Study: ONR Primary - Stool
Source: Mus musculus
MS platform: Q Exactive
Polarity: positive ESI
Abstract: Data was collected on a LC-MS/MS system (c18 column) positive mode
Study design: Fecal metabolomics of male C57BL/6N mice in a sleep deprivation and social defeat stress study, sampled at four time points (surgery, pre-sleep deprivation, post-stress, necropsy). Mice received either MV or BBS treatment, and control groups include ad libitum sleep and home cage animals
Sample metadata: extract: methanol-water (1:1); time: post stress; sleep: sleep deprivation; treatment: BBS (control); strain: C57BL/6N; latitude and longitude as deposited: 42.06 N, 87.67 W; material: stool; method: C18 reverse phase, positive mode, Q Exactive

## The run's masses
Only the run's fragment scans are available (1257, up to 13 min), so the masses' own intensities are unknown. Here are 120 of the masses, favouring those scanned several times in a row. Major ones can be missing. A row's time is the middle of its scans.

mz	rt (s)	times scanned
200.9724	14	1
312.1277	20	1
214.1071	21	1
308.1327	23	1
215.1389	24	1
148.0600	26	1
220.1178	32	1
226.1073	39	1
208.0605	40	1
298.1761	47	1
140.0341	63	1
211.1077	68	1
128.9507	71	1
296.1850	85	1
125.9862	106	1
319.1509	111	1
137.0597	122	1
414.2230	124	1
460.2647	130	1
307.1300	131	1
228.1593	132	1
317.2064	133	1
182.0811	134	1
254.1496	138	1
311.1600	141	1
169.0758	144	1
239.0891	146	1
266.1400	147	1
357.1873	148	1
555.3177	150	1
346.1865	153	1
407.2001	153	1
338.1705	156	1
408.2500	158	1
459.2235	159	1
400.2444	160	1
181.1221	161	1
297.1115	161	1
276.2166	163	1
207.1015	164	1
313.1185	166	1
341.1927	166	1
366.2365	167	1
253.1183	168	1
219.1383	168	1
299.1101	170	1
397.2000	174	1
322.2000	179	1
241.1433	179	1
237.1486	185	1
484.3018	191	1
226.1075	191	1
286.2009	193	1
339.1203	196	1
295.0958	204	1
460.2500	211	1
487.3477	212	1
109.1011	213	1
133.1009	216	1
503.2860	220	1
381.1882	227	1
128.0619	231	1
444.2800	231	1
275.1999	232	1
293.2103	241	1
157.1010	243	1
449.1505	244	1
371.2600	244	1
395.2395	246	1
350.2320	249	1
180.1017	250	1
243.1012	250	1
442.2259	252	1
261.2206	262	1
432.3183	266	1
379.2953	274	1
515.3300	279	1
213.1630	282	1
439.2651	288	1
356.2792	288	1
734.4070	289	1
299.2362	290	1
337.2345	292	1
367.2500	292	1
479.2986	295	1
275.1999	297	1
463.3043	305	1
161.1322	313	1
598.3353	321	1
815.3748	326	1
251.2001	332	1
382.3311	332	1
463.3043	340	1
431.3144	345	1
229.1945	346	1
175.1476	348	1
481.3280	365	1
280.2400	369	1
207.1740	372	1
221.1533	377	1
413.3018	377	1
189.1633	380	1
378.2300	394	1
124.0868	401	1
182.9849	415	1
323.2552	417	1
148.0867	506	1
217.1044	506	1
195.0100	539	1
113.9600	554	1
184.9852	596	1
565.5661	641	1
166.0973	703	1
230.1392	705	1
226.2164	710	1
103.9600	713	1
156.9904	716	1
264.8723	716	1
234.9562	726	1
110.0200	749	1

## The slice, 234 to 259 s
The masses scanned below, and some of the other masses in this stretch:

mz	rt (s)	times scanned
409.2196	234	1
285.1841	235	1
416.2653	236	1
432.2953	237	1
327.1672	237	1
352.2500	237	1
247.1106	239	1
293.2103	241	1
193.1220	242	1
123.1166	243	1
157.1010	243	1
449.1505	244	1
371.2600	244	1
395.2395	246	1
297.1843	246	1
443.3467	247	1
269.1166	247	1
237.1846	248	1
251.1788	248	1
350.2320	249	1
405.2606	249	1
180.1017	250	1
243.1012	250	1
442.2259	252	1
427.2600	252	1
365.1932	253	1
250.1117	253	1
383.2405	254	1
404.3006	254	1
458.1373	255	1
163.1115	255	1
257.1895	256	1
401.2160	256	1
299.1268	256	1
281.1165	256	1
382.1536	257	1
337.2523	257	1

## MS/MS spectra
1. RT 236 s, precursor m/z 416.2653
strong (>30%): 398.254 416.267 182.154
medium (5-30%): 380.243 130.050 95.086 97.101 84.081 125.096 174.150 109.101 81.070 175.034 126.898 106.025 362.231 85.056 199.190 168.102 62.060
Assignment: Ion formula probably C21H38NO7+.
Peak assignments: 62.060 C2H8NO+; 81.070 C6H9+; 84.081 C5H10N+; 95.086 C7H11+; 97.101 C7H13+; 109.101 C8H13+; 125.096 C8H13O+; 130.050 C5H8NO3+; 168.102 C9H14NO2+; 174.150 C9H20NO2+; 182.154 C11H20NO+; 362.231 C21H32NO4+; 380.243 C21H34NO5+; 398.254 C21H36NO6+; 416.267 C21H38NO7+ (precursor)

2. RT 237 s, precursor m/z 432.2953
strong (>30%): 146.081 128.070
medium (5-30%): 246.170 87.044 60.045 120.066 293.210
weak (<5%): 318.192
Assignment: Ion formula probably C22H42NO7+. This scan alone may not settle the call.
Peak assignments: 60.045 C2H6NO+; 87.044 C4H7O2+; 120.066 C4H10NO3+; 128.070 C6H10NO2+; 146.081 C6H12NO3+; 246.170 C12H24NO4+; 318.192 C15H28NO6+

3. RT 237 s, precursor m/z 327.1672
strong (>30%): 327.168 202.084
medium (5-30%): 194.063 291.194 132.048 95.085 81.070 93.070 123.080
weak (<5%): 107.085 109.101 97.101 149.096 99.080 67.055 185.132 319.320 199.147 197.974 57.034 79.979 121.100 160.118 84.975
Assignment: Ion formula probably C17H24N2NaO3+. This scan alone may not settle the call.
Peak assignments: 57.034 C3H5O+; 67.055 C5H7+; 81.070 C6H9+; 93.070 C7H9+; 95.085 C7H11+; 97.101 C7H13+; 99.080 C6H11O+; 107.085 C8H11+; 109.101 C8H13+; 123.080 C8H11O+; 149.096 C10H13O+; 185.132 C14H17+; 199.147 C15H19+; 202.084 C10H13NNaO2+; 327.168 C17H24N2NaO3+ (precursor)

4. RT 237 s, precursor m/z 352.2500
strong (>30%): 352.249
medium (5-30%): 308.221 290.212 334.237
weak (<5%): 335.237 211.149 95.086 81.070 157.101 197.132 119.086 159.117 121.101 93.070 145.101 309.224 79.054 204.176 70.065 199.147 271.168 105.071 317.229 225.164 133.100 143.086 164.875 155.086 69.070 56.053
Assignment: Ion formula probably C20H34NO4+.
Peak assignments: 69.070 C5H9+; 70.065 C4H8N+; 79.054 C6H7+; 81.070 C6H9+; 93.070 C7H9+; 95.086 C7H11+; 105.071 C8H9+; 119.086 C9H11+; 121.101 C9H13+; 143.086 C11H11+; 145.101 C11H13+; 155.086 C12H11+; 157.101 C12H13+; 159.117 C12H15+; 225.164 C17H21+; 271.168 C18H23O2+; 290.212 C18H28NO2+; 308.221 C18H30NO3+; 334.237 C20H32NO3+; 352.249 C20H34NO4+ (precursor)

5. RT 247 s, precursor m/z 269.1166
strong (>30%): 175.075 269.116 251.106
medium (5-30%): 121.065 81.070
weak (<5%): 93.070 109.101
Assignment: The ion is C17H17O3+.
Peak assignments: 81.070 C6H9+; 93.070 C7H9+; 121.065 C8H9O+; 175.075 C11H11O2+; 251.106 C17H15O2+; 269.116 C17H17O3+ (precursor)

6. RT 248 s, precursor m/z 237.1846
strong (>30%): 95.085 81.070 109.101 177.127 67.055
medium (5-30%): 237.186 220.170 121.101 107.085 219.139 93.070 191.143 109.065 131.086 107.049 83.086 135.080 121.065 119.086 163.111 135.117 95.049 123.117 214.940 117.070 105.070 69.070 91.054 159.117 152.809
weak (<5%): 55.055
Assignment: Ion C15H25O2+, likely [M+H]+ of C15H24O2; structure open.
Peak assignments: 55.055 C4H7+; 67.055 C5H7+; 69.070 C5H9+; 81.070 C6H9+; 83.086 C6H11+; 91.054 C7H7+; 93.070 C7H9+; 95.049 C6H7O+; 95.085 C7H11+; 105.070 C8H9+; 107.049 C7H7O+; 107.085 C8H11+; 109.065 C7H9O+; 109.101 C8H13+; 117.070 C9H9+; 119.086 C9H11+; 121.065 C8H9O+; 121.101 C9H13+; 123.117 C9H15+; 135.080 C9H11O+; 135.117 C10H15+; 159.117 C12H15+; 163.111 C11H15O+; 177.127 C12H17O+; 191.143 C13H19O+; 237.186 C15H25O2+ (precursor)

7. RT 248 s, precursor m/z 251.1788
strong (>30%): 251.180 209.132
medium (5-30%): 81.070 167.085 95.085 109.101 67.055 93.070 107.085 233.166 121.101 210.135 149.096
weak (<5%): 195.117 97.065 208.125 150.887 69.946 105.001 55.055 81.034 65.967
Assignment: The ion is C19H23+.
Peak assignments: 55.055 C4H7+; 67.055 C5H7+; 81.070 C6H9+; 93.070 C7H9+; 95.085 C7H11+; 107.085 C8H11+; 109.101 C8H13+; 121.101 C9H13+; 167.085 C13H11+; 195.117 C15H15+; 209.132 C16H17+; 251.180 C19H23+ (precursor)

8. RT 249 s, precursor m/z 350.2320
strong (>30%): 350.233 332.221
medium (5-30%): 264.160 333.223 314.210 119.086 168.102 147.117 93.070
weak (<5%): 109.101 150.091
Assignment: The ion is C20H32NO4+.
Peak assignments: 93.070 C7H9+; 109.101 C8H13+; 119.086 C9H11+; 147.117 C11H15+; 150.091 C9H12NO+; 168.102 C9H14NO2+; 264.160 C15H22NO3+; 314.210 C20H28NO2+; 332.221 C20H30NO3+; 350.233 C20H32NO4+ (precursor)

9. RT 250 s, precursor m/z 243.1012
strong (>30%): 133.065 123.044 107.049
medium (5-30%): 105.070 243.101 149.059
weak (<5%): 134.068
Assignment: [M+H]+, C15H14O3, Oc1ccc(C2COc3cc(O)ccc3C2)cc1, Equol [level 2].
Peak assignments: 105.070 C8H9+; 107.049 C7H7O+ hydroxybenzyl; 123.044 C7H7O2+; 133.065 C9H9O+; 149.059 C9H9O2+ (*C1COc2cc(O)ccc2C1); 243.101 C15H15O3+ (precursor)

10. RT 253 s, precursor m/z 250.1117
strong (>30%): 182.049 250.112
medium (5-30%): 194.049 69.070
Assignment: The ion is C11H16N5S+.
Peak assignments: 69.070 C5H9+; 182.049 C6H8N5S+; 194.049 C7H8N5S+; 250.112 C11H16N5S+ (precursor)

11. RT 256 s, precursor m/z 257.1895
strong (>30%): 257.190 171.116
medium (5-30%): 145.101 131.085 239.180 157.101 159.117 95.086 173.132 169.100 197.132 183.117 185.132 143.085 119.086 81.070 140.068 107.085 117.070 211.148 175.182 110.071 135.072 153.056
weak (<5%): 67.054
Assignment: The ion is C18H25O+.
Peak assignments: 67.054 C5H7+; 81.070 C6H9+; 95.086 C7H11+; 107.085 C8H11+; 117.070 C9H9+; 119.086 C9H11+; 131.085 C10H11+; 143.085 C11H11+; 145.101 C11H13+; 157.101 C12H13+; 159.117 C12H15+; 169.100 C13H13+; 171.116 C13H15+; 173.132 C13H17+; 183.117 C14H15+; 185.132 C14H17+; 197.132 C15H17+; 211.148 C16H19+; 239.180 C18H23+; 257.190 C18H25O+ (precursor)

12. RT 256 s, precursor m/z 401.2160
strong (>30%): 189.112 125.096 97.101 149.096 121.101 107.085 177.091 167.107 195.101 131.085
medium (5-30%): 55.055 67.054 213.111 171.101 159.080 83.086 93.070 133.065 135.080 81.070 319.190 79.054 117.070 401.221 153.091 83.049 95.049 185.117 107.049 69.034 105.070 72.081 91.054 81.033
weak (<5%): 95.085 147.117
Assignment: Ion C20H33O8+, likely [M+H]+ of C20H32O8; structure open.
Peak assignments: 55.055 C4H7+; 67.054 C5H7+; 69.034 C4H5O+; 79.054 C6H7+; 81.033 C5H5O+; 81.070 C6H9+; 83.049 C5H7O+; 83.086 C6H11+; 91.054 C7H7+; 93.070 C7H9+; 95.049 C6H7O+; 95.085 C7H11+; 97.101 C7H13+; 105.070 C8H9+; 107.049 C7H7O+; 107.085 C8H11+; 117.070 C9H9+; 121.101 C9H13+; 125.096 C8H13O+; 131.085 C10H11+; 133.065 C9H9O+; 135.080 C9H11O+; 147.117 C11H15+; 149.096 C10H13O+; 153.091 C9H13O2+; 159.080 C11H11O+; 167.107 C10H15O2+; 171.101 C9H15O3+; 177.091 C11H13O2+; 185.117 C10H17O3+; 189.112 C9H17O4+; 195.101 C11H15O3+; 213.111 C11H17O4+; 319.190 C19H27O4+; 401.221 C20H33O8+ (precursor)

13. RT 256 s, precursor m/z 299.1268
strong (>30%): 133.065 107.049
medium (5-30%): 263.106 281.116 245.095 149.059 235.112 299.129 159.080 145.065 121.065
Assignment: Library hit: Enterolactone; C18H18O4; [M+H]+; O=C1OCC(Cc2cccc(O)c2)C1Cc1cccc(O)c1. Belongs to Lignans, neolignans and related compounds > Furanoid lignans.
Peak assignments: 107.049 C7H7O+ (*Cc1cccc(O)c1); 121.065 C8H9O+; 133.065 C9H9O+; 145.065 C10H9O+; 149.059 C9H9O2+; 159.080 C11H11O+; 235.112 C17H15O+; 245.095 C18H13O+; 263.106 C18H15O2+; 281.116 C18H17O3+; 299.129 C18H19O4+ (precursor)

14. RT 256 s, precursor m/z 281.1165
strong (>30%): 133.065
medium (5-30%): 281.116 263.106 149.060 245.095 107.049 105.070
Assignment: Comes out with scan 13, and together they fit one molecule, C18H18O4, as [M+H]+ there and [M+H-H2O]+ here. That would make the ion C18H17O3+.
Peak assignments: 105.070 C8H9+; 107.049 C7H7O+; 133.065 C9H9O+; 149.060 C9H9O2+; 245.095 C18H13O+; 263.106 C18H15O2+; 281.116 C18H17O3+ (precursor)

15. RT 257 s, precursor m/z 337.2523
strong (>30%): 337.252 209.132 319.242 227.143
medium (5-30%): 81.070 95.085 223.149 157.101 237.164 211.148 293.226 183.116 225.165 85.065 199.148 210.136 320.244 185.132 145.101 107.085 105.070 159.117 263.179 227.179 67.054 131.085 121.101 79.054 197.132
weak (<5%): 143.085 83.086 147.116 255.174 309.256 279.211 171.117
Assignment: Ion formula probably C24H33O+.
Peak assignments: 67.054 C5H7+; 79.054 C6H7+; 81.070 C6H9+; 83.086 C6H11+; 85.065 C5H9O+; 95.085 C7H11+; 105.070 C8H9+; 107.085 C8H11+; 121.101 C9H13+; 131.085 C10H11+; 143.085 C11H11+; 145.101 C11H13+; 147.116 C11H15+; 157.101 C12H13+; 159.117 C12H15+; 171.117 C13H15+; 183.116 C14H15+; 185.132 C14H17+; 197.132 C15H17+; 199.148 C15H19+; 209.132 C16H17+; 211.148 C16H19+; 223.149 C17H19+; 227.143 C16H19O+; 227.179 C17H23+; 237.164 C18H21+; 255.174 C18H23O+; 263.179 C20H23+; 279.211 C21H27+; 293.226 C22H29+; 309.256 C23H33+; 319.242 C24H31+; 337.252 C24H33O+ (precursor)

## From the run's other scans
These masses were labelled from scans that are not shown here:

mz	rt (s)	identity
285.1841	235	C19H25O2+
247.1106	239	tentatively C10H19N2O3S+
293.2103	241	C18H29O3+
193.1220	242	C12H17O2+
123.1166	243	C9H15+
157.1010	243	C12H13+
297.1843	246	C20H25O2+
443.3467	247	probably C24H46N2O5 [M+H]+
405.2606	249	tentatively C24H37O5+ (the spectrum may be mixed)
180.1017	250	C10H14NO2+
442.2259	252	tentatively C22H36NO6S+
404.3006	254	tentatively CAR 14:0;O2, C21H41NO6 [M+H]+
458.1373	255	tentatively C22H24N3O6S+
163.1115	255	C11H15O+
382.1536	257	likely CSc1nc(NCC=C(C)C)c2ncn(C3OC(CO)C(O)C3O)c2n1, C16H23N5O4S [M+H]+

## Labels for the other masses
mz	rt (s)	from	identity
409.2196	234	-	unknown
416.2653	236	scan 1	tentatively C21H38NO7+
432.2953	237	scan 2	tentatively C22H42NO7+
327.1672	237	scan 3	tentatively C17H24N2NaO3+
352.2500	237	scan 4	tentatively C20H34NO4+
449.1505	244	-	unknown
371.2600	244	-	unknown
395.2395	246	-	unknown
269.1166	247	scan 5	C17H17O3+
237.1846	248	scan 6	probably C15H24O2 [M+H]+
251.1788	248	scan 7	C19H23+
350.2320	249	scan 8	C20H32NO4+
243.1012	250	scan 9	putatively Equol, C15H14O3 [M+H]+
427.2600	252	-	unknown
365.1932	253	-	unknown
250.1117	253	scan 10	C11H16N5S+
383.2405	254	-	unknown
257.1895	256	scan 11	C18H25O+
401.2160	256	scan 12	probably C20H32O8 [M+H]+
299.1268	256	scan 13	putatively Enterolactone, C18H18O4 [M+H]+
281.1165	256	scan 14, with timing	probably [M+H-H2O]+ of the molecule that gives 299.1268 (putatively Enterolactone)
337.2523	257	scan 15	tentatively C24H33O+

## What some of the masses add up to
- At 256 s, 2 masses probably come from one molecule, putatively Enterolactone (C18H18O4): 299.1268 [M+H]+ and 281.1165 [M+H-H2O]+.